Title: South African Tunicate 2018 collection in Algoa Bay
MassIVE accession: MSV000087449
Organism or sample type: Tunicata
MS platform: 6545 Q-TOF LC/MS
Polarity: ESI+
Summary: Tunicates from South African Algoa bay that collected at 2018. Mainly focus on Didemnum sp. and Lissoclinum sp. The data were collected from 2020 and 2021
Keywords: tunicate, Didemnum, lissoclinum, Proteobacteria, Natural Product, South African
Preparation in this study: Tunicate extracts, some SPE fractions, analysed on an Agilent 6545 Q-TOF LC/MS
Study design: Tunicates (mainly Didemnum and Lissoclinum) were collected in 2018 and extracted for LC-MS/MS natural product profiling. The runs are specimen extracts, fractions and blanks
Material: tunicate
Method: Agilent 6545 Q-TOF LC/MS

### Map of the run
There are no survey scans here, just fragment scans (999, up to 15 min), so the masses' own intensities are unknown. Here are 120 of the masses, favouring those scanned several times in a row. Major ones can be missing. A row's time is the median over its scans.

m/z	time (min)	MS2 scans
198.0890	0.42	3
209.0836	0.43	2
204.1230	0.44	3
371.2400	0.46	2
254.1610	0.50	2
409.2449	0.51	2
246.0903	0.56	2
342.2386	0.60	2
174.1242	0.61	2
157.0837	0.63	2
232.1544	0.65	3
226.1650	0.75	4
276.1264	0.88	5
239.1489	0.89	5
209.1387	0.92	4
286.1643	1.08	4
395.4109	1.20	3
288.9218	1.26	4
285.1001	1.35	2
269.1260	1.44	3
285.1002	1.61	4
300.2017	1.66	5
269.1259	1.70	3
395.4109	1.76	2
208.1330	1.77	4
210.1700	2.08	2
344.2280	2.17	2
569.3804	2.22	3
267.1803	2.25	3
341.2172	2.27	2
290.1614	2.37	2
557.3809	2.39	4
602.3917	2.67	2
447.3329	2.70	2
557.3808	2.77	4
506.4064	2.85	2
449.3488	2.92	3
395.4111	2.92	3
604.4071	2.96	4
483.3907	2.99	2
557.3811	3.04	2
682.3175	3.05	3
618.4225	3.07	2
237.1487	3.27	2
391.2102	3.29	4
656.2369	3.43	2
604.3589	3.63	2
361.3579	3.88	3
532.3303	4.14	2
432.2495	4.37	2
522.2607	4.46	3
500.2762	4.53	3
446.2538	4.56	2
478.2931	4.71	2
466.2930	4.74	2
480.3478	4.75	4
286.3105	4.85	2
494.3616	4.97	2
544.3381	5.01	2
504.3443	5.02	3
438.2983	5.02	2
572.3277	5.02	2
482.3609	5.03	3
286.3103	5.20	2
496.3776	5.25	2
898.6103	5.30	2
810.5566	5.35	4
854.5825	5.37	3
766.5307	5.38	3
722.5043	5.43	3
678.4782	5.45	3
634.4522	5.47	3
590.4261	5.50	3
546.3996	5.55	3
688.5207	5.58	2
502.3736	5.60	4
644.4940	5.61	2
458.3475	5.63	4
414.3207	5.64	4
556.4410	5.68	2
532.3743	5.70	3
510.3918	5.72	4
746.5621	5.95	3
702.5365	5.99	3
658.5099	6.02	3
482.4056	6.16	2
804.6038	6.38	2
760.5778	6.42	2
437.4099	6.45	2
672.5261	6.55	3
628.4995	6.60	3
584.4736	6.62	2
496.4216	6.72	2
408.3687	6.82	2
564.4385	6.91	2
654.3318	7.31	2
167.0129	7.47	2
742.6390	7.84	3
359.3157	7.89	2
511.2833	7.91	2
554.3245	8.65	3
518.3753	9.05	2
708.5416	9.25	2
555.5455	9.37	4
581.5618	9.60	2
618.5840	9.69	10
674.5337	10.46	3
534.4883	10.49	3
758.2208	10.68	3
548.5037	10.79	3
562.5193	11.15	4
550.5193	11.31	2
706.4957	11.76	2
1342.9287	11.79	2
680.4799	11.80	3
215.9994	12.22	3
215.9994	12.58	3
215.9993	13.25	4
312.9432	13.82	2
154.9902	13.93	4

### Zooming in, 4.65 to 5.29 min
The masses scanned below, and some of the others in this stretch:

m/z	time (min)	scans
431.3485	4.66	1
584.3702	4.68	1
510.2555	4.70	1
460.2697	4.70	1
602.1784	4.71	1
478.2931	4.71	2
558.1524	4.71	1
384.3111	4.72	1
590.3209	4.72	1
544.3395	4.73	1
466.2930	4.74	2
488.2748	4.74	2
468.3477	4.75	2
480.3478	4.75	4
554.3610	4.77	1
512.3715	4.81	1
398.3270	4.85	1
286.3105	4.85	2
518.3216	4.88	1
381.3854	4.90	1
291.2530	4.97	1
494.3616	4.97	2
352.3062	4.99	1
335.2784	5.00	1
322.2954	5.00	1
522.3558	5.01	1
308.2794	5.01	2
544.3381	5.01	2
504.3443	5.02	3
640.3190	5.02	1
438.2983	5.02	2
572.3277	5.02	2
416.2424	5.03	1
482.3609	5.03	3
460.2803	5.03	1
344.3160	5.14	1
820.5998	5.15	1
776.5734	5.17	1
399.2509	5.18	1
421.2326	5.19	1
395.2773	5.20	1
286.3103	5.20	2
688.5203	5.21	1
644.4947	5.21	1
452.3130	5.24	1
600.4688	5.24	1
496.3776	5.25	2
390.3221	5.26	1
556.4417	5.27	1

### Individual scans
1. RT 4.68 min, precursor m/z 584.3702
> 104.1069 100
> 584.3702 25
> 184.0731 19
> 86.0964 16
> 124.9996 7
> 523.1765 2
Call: Best ion formula, uncertain: C31H55NO7P+. Confidence 0.78. Class: Glycerophospholipids.
Peak assignments: m/z 584.3702 precursor; m/z 184.0731 C5H15NO4P+; m/z 124.9996 C2H6O4P+; m/z 104.1069 C5H14NO+; m/z 86.0964 C5H12N+

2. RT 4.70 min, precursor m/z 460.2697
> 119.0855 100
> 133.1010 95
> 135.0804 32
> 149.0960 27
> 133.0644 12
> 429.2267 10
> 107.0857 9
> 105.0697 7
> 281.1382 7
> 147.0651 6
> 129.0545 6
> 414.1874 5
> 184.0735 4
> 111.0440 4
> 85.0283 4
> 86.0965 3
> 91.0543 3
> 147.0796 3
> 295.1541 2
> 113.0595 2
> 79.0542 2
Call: Best ion formula, uncertain: C26H38NO6+. Confidence 0.88.
Peak assignments: m/z 429.2267 C25H33O6+ (loss of CH5N); m/z 281.1382 C15H21O5+ (loss of C11H17NO); m/z 149.0960 C10H13O+; m/z 147.0651 C6H11O4+; m/z 135.0804 C9H11O+; m/z 133.1010 C10H13+; m/z 133.0644 C9H9O+; m/z 129.0545 C6H9O3+; m/z 119.0855 C9H11+; m/z 107.0857 C8H11+; m/z 105.0697 C8H9+

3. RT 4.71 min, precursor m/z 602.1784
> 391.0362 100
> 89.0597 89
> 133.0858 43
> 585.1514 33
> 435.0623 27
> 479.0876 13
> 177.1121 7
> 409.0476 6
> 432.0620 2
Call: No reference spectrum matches. Formula: undetermined. Mass differences fit NH3 to 585.1514. Low-mass fragments fit 133.0858 C6H13O3+, 89.0597 C4H9O2+.

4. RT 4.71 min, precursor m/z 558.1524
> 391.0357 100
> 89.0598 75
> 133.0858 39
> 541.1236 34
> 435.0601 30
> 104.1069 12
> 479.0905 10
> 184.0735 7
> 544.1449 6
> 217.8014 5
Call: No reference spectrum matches. Formula: undetermined. Low-mass fragments fit 133.0858 C6H13O3+, 104.1069 C5H14NO+, 89.0598 C4H9O2+.

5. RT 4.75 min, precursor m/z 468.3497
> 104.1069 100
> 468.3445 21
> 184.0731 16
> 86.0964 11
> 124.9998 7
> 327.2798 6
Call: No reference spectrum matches. Formula: undetermined. Low-mass fragments fit 104.1069 C5H14NO+, 86.0964 C5H12N+.

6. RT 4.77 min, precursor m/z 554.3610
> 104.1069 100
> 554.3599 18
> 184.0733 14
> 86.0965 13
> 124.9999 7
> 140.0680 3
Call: Best ion formula, uncertain: C30H53NO6P+. Confidence 0.79. Class: Glycerophospholipids.
Peak assignments: m/z 554.3599 precursor; m/z 184.0733 C5H15NO4P+; m/z 124.9999 C2H6O4P+; m/z 104.1069 C5H14NO+; m/z 86.0965 C5H12N+

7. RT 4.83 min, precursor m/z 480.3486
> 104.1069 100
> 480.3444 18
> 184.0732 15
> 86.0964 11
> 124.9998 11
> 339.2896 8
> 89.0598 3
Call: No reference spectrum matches. Candidate ion formulas, none certain: C31H46NO3+ 0.19; C26H51NNaO3S+ 0.17. Low-mass fragments fit 104.1069 C5H14NO+, 86.0964 C5H12N+.

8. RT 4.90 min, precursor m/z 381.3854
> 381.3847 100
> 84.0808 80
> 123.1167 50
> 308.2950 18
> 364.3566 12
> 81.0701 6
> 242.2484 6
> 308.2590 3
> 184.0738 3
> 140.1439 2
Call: Best ion formula, uncertain: C24H49N2O+. Confidence 0.78.
Peak assignments: m/z 381.3847 precursor; m/z 364.3566 C24H46NO+ (loss of NH3); m/z 308.2950 C20H38NO+ (loss of C4H11N); m/z 242.2484 C15H32NO+ (loss of C9H17N); m/z 123.1167 C9H15+; m/z 84.0808 C5H10N+; m/z 81.0701 C6H9+

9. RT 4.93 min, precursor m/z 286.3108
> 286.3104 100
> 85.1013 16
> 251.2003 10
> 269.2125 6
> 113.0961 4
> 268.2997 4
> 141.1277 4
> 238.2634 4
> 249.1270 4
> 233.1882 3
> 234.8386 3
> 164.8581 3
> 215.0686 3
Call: Best ion formula, uncertain: C18H40NO+. A better scan would help confirm this.

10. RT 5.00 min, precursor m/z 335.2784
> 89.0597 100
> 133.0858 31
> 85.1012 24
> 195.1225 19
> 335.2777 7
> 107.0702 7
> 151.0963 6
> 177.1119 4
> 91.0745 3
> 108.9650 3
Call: C18H39O5+; most likely C18H38O5 as [M+H]+. No structure assigned. Confidence 0.98. Class: Organooxygen compounds.
Peak assignments: m/z 335.2777 precursor; m/z 195.1225 C8H19O5+ (loss of C10H20); m/z 151.0963 C6H15O4+ (loss of C12H24O); m/z 107.0702 C4H11O3+; m/z 85.1012 C6H13+

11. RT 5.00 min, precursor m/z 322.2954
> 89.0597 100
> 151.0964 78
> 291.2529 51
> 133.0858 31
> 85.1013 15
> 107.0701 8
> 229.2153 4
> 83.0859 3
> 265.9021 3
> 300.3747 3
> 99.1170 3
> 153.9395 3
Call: [M+NH4]+ of C17H36O4; a weak lead is 2-[2-(2-undecoxyethoxy)ethoxy]ethanol, CCCCCCCCCCCOCCOCCOCCO or something close to it. Confidence 0.67. Class: Organooxygen compounds.
Peak assignments: m/z 291.2529 C16H35O4+ (loss of CH5N); m/z 151.0964 C6H15O4+ (loss of C11H25N); m/z 107.0701 C4H11O3+; m/z 85.1013 C6H13+

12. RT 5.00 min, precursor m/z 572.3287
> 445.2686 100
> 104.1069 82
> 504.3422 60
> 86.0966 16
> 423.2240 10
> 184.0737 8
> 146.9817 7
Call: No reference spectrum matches. Formula: undetermined. Low-mass fragments fit 104.1069 C5H14NO+, 86.0966 C5H12N+.

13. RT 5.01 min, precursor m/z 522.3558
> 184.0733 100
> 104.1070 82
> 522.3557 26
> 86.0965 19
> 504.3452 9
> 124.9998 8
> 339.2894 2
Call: Level 3: LPC 18:1 | C26H52NO7P | [M+H]+. Double-bond position and branching are not determined.
Peak assignments: m/z 522.3557 precursor; m/z 504.3452 C26H51NO6P+ (loss of H2O); m/z 184.0733 C5H15NO4P+; m/z 124.9998 C2H6O4P+; m/z 104.1070 C5H14NO+; m/z 86.0965 C5H12N+

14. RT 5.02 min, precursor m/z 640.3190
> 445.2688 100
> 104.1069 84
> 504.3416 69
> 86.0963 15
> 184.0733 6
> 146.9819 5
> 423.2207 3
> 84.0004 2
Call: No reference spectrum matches. Formula: undetermined. Low-mass fragments fit 104.1069 C5H14NO+, 86.0963 C5H12N+.

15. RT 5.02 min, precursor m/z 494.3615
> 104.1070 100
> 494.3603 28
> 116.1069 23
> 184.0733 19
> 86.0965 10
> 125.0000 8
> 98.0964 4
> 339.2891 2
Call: Best ion formula, uncertain: C25H53NO6P+. Confidence 0.81. Class: Glycerophospholipids.
Peak assignments: m/z 494.3603 precursor; m/z 184.0733 C5H15NO4P+; m/z 125.0000 C2H6O4P+; m/z 116.1069 C6H14NO+; m/z 104.1070 C5H14NO+; m/z 86.0965 C5H12N+

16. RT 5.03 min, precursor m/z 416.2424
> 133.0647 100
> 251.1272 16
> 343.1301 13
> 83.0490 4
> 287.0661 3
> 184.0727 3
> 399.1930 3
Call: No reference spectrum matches. Candidate ion formulas, none certain: C24H34NO5+ 0.42.

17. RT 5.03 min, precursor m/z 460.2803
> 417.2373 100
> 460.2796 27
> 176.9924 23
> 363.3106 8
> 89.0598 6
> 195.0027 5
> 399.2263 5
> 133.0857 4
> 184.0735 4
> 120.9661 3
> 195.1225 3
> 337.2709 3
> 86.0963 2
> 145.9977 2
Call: Tentatively the lipid LPE O-16:1 (C21H44NO6P, [M+Na]+). Confidence 0.53.
Peak assignments: m/z 460.2796 precursor; m/z 417.2373 C19H39NaO6P+ (loss of C2H5N); m/z 399.2263 C19H37NaO5P+ (loss of C2H7NO); m/z 195.0027 C3H9NaO6P+; m/z 176.9924 C3H7NaO5P+

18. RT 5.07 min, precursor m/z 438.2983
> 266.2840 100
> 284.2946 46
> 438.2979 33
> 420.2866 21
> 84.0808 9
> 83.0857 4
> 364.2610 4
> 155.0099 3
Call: Comes out with scan 17, and the two masses fit one molecule, C21H44NO6P, as [M+Na]+ there and [M+H]+ here. Lipid LPE O-16:1 (C21H44NO6P, [M+H]+), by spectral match. The chain is known only by its carbons and double bonds. Belongs to ether lysophosphatidylethanolamine.
Peak assignments: m/z 438.2979 precursor; m/z 420.2866 C21H43NO5P+ (loss of H2O); m/z 364.2610 C18H39NO4P+ (loss of C3H6O2); m/z 284.2946 C18H38NO+ (loss of C3H7O5P); m/z 266.2840 C18H36N+ (loss of C3H9O6P); m/z 155.0099 C3H8O5P+; m/z 84.0808 C5H10N+; m/z 83.0857 C6H11+

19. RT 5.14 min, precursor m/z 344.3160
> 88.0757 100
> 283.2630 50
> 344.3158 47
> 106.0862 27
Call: [M+H]+ of C20H41NO3; a weak lead is N,N-bis(2-hydroxyethyl)hexadecanamide, CCCCCCCCCCCCCCCC(=O)N(CCO)CCO or something close to it. Confidence 0.65. Class: Fatty Acyls.
Peak assignments: m/z 344.3158 precursor; m/z 283.2630 C18H35O2+ (loss of C2H7NO); m/z 106.0862 C4H12NO2+; m/z 88.0757 C4H10NO+

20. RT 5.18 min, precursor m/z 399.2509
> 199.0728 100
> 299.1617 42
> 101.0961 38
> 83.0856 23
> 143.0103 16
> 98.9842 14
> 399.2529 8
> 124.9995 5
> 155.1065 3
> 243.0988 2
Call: Putatively Tri(butoxyethyl)phosphate (C18H39O7P, [M+H]+): CCCCOCCOP(=O)(OCCOCCCC)OCCOCCCC. Class: Organic phosphoric acids and derivatives.
Peak assignments: m/z 399.2529 precursor; m/z 299.1617 C12H28O6P+ (*OP(=O)(OCCOCCCC)OCCOCCCC); m/z 243.0988 C8H20O6P+ (loss of C10H20O); m/z 199.0728 C6H16O5P+; m/z 143.0103 C2H8O5P+; m/z 124.9995 C2H6O4P+; m/z 101.0961 C6H13O+ (*CCOCCCC); m/z 98.9842 H4O4P+; m/z 83.0856 C6H11+

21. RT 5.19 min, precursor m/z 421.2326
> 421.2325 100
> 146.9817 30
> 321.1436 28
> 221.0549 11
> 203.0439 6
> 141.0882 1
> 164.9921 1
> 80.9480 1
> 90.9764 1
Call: Appears at about the same time as scan 20, and the two masses fit one molecule, C18H39O7P, as [M+H]+ there and [M+Na]+ here. The ion is then C18H39NaO7P+.
Ranked candidates for C18H39O7P [M+Na]+: Tri(butoxyethyl)phosphate, CCCCOCCOP(=O)(OCCOCCCC)OCCOCCCC (17%); not listed (83%)
Peak assignments: m/z 421.2325 precursor; m/z 321.1436 C12H27NaO6P+ (loss of C6H12O); m/z 221.0549 C6H15NaO5P+; m/z 203.0439 C6H13NaO4P+; m/z 146.9817 C2H5NaO4P+

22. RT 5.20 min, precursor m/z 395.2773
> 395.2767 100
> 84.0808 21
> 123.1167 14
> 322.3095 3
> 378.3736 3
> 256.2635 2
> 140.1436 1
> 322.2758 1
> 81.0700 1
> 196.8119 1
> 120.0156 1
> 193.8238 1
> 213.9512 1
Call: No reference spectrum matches. Formula: undetermined. Low-mass fragments fit 140.1436 C9H18N+, 123.1167 C9H15+, 84.0808 C5H10N+, 81.0700 C6H9+.

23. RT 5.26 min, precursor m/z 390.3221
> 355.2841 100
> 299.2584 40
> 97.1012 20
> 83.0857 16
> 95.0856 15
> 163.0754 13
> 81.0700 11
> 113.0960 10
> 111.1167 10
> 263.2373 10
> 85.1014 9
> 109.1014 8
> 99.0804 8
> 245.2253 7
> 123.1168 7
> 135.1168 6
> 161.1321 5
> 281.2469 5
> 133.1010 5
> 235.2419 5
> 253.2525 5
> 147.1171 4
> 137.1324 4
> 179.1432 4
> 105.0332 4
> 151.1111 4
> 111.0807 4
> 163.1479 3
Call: Likely the lipid MG 18:1;O (C21H40O5, [M+NH4]+). Confidence 0.72.
Peak assignments: m/z 355.2841 C21H39O4+ (loss of H2O + NH3); m/z 299.2584 C18H35O3+ (loss of C3H9NO2); m/z 281.2469 C18H33O2+; m/z 263.2373 C18H31O+; m/z 253.2525 C17H33O+ (loss of C4H11NO4); m/z 245.2253 C18H29+; m/z 163.0754 C10H11O2+; m/z 161.1321 C12H17+; m/z 147.1171 C11H15+; m/z 137.1324 C10H17+; m/z 135.1168 C10H15+; m/z 133.1010 C10H13+; m/z 123.1168 C9H15+; m/z 113.0960 C7H13O+; m/z 111.1167 C8H15+; m/z 109.1014 C8H13+; m/z 99.0804 C6H11O+; m/z 97.1012 C7H13+; m/z 95.0856 C7H11+; m/z 85.1014 C6H13+; m/z 83.0857 C6H11+; m/z 81.0700 C6H9+

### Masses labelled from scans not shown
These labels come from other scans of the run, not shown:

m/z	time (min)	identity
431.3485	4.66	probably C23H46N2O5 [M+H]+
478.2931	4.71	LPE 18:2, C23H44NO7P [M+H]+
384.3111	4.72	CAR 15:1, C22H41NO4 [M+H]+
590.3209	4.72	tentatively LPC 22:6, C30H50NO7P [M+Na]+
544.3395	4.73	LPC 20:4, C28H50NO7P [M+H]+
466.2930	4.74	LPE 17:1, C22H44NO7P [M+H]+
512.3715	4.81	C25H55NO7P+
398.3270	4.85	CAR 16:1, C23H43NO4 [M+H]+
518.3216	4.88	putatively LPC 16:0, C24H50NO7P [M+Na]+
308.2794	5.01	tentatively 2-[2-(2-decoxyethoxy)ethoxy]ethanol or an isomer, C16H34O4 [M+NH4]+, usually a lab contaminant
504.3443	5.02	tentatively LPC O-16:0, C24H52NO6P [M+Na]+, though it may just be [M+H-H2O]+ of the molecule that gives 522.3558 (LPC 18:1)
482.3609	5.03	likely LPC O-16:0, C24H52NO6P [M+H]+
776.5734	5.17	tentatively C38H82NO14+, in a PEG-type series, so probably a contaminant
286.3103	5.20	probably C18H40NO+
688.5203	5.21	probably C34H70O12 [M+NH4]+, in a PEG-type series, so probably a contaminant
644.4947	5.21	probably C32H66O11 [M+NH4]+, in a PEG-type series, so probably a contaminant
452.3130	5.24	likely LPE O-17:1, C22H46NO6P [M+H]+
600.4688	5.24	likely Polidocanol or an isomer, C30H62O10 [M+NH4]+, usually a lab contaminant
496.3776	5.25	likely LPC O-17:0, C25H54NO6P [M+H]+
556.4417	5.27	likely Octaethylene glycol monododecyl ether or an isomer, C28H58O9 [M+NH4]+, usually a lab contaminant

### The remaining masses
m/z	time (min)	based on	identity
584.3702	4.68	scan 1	tentatively C31H55NO7P+
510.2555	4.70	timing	probably [M+2Na-H]+ of the molecule that gives 466.2930 (LPE 17:1)
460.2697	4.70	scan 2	tentatively C26H38NO6+
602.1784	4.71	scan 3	unknown
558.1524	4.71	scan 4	unknown
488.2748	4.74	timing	probably [M+Na]+ of the molecule that gives 466.2930 (LPE 17:1)
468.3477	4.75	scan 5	unknown
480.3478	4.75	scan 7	unknown
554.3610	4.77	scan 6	tentatively C30H53NO6P+
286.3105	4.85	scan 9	tentatively C18H40NO+
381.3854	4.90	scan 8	tentatively C24H49N2O+
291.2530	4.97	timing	probably [M+H]+ of the molecule that gives 308.2794 (tentatively 2-[2-(2-decoxyethoxy)ethoxy]ethanol or an isomer), usually a lab contaminant
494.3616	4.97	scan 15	tentatively C25H53NO6P+
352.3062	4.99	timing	probably [M+NH4]+ of the molecule that gives 335.2784 (C18H38O5)
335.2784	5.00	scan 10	probably C18H38O5 [M+H]+
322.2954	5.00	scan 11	tentatively 2-[2-(2-undecoxyethoxy)ethoxy]ethanol or an isomer, C17H36O4 [M+NH4]+, usually a lab contaminant
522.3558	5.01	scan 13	LPC 18:1, C26H52NO7P [M+H]+
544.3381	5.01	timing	probably [M+Na]+ of the molecule that gives 522.3558 (LPC 18:1)
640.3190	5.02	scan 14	unknown
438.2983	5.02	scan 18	putatively LPE O-16:1, C21H44NO6P [M+H]+
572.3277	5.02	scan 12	unknown
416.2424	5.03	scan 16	unknown
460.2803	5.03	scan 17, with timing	probably [M+Na]+ of the molecule that gives 438.2983 (putatively LPE O-16:1)
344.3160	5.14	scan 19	tentatively N,N-bis(2-hydroxyethyl)hexadecanamide or an isomer, C20H41NO3 [M+H]+, usually a lab contaminant
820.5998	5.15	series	likely an ethoxylated polymer, in a series with steps of C2H4O
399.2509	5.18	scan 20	putatively Tri(butoxyethyl)phosphate, C18H39O7P [M+H]+, usually a lab contaminant
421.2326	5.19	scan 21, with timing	probably [M+Na]+ of the molecule that gives 399.2509 (putatively Tri(butoxyethyl)phosphate), usually a lab contaminant
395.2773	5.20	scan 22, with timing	probably [M+Na]+ of the molecule that gives 390.3221 (likely MG 18:1;O)
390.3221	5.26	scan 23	likely MG 18:1;O, C21H40O5 [M+NH4]+

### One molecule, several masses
- At 4.74 min, 3 masses probably come from one molecule, LPE 17:1 (C22H44NO7P): 466.2930 [M+H]+, 488.2748 [M+Na]+ and 510.2555 [M+2Na-H]+.
- At 5.00 min, 2 masses probably come from one molecule, C18H38O5: 335.2784 [M+H]+ and 352.3062 [M+NH4]+.
- At 5.01 min, 2 masses probably come from one molecule, LPC 18:1 (C26H52NO7P): 522.3558 [M+H]+ and 544.3381 [M+Na]+.
- At 5.01 min, 2 masses probably come from one molecule, tentatively 2-[2-(2-decoxyethoxy)ethoxy]ethanol or an isomer (C16H34O4), usually a lab contaminant: 308.2794 [M+NH4]+ and 291.2530 [M+H]+.
- At 5.02 min, 2 masses probably come from one molecule, putatively LPE O-16:1 (C21H44NO6P): 438.2983 [M+H]+ and 460.2803 [M+Na]+.
- At 5.18 min, 2 masses probably come from one molecule, putatively Tri(butoxyethyl)phosphate (C18H39O7P), usually a lab contaminant: 399.2509 [M+H]+ and 421.2326 [M+Na]+.
- At 5.26 min, 2 masses probably come from one molecule, likely MG 18:1;O (C21H40O5): 390.3221 [M+NH4]+ and 395.2773 [M+Na]+.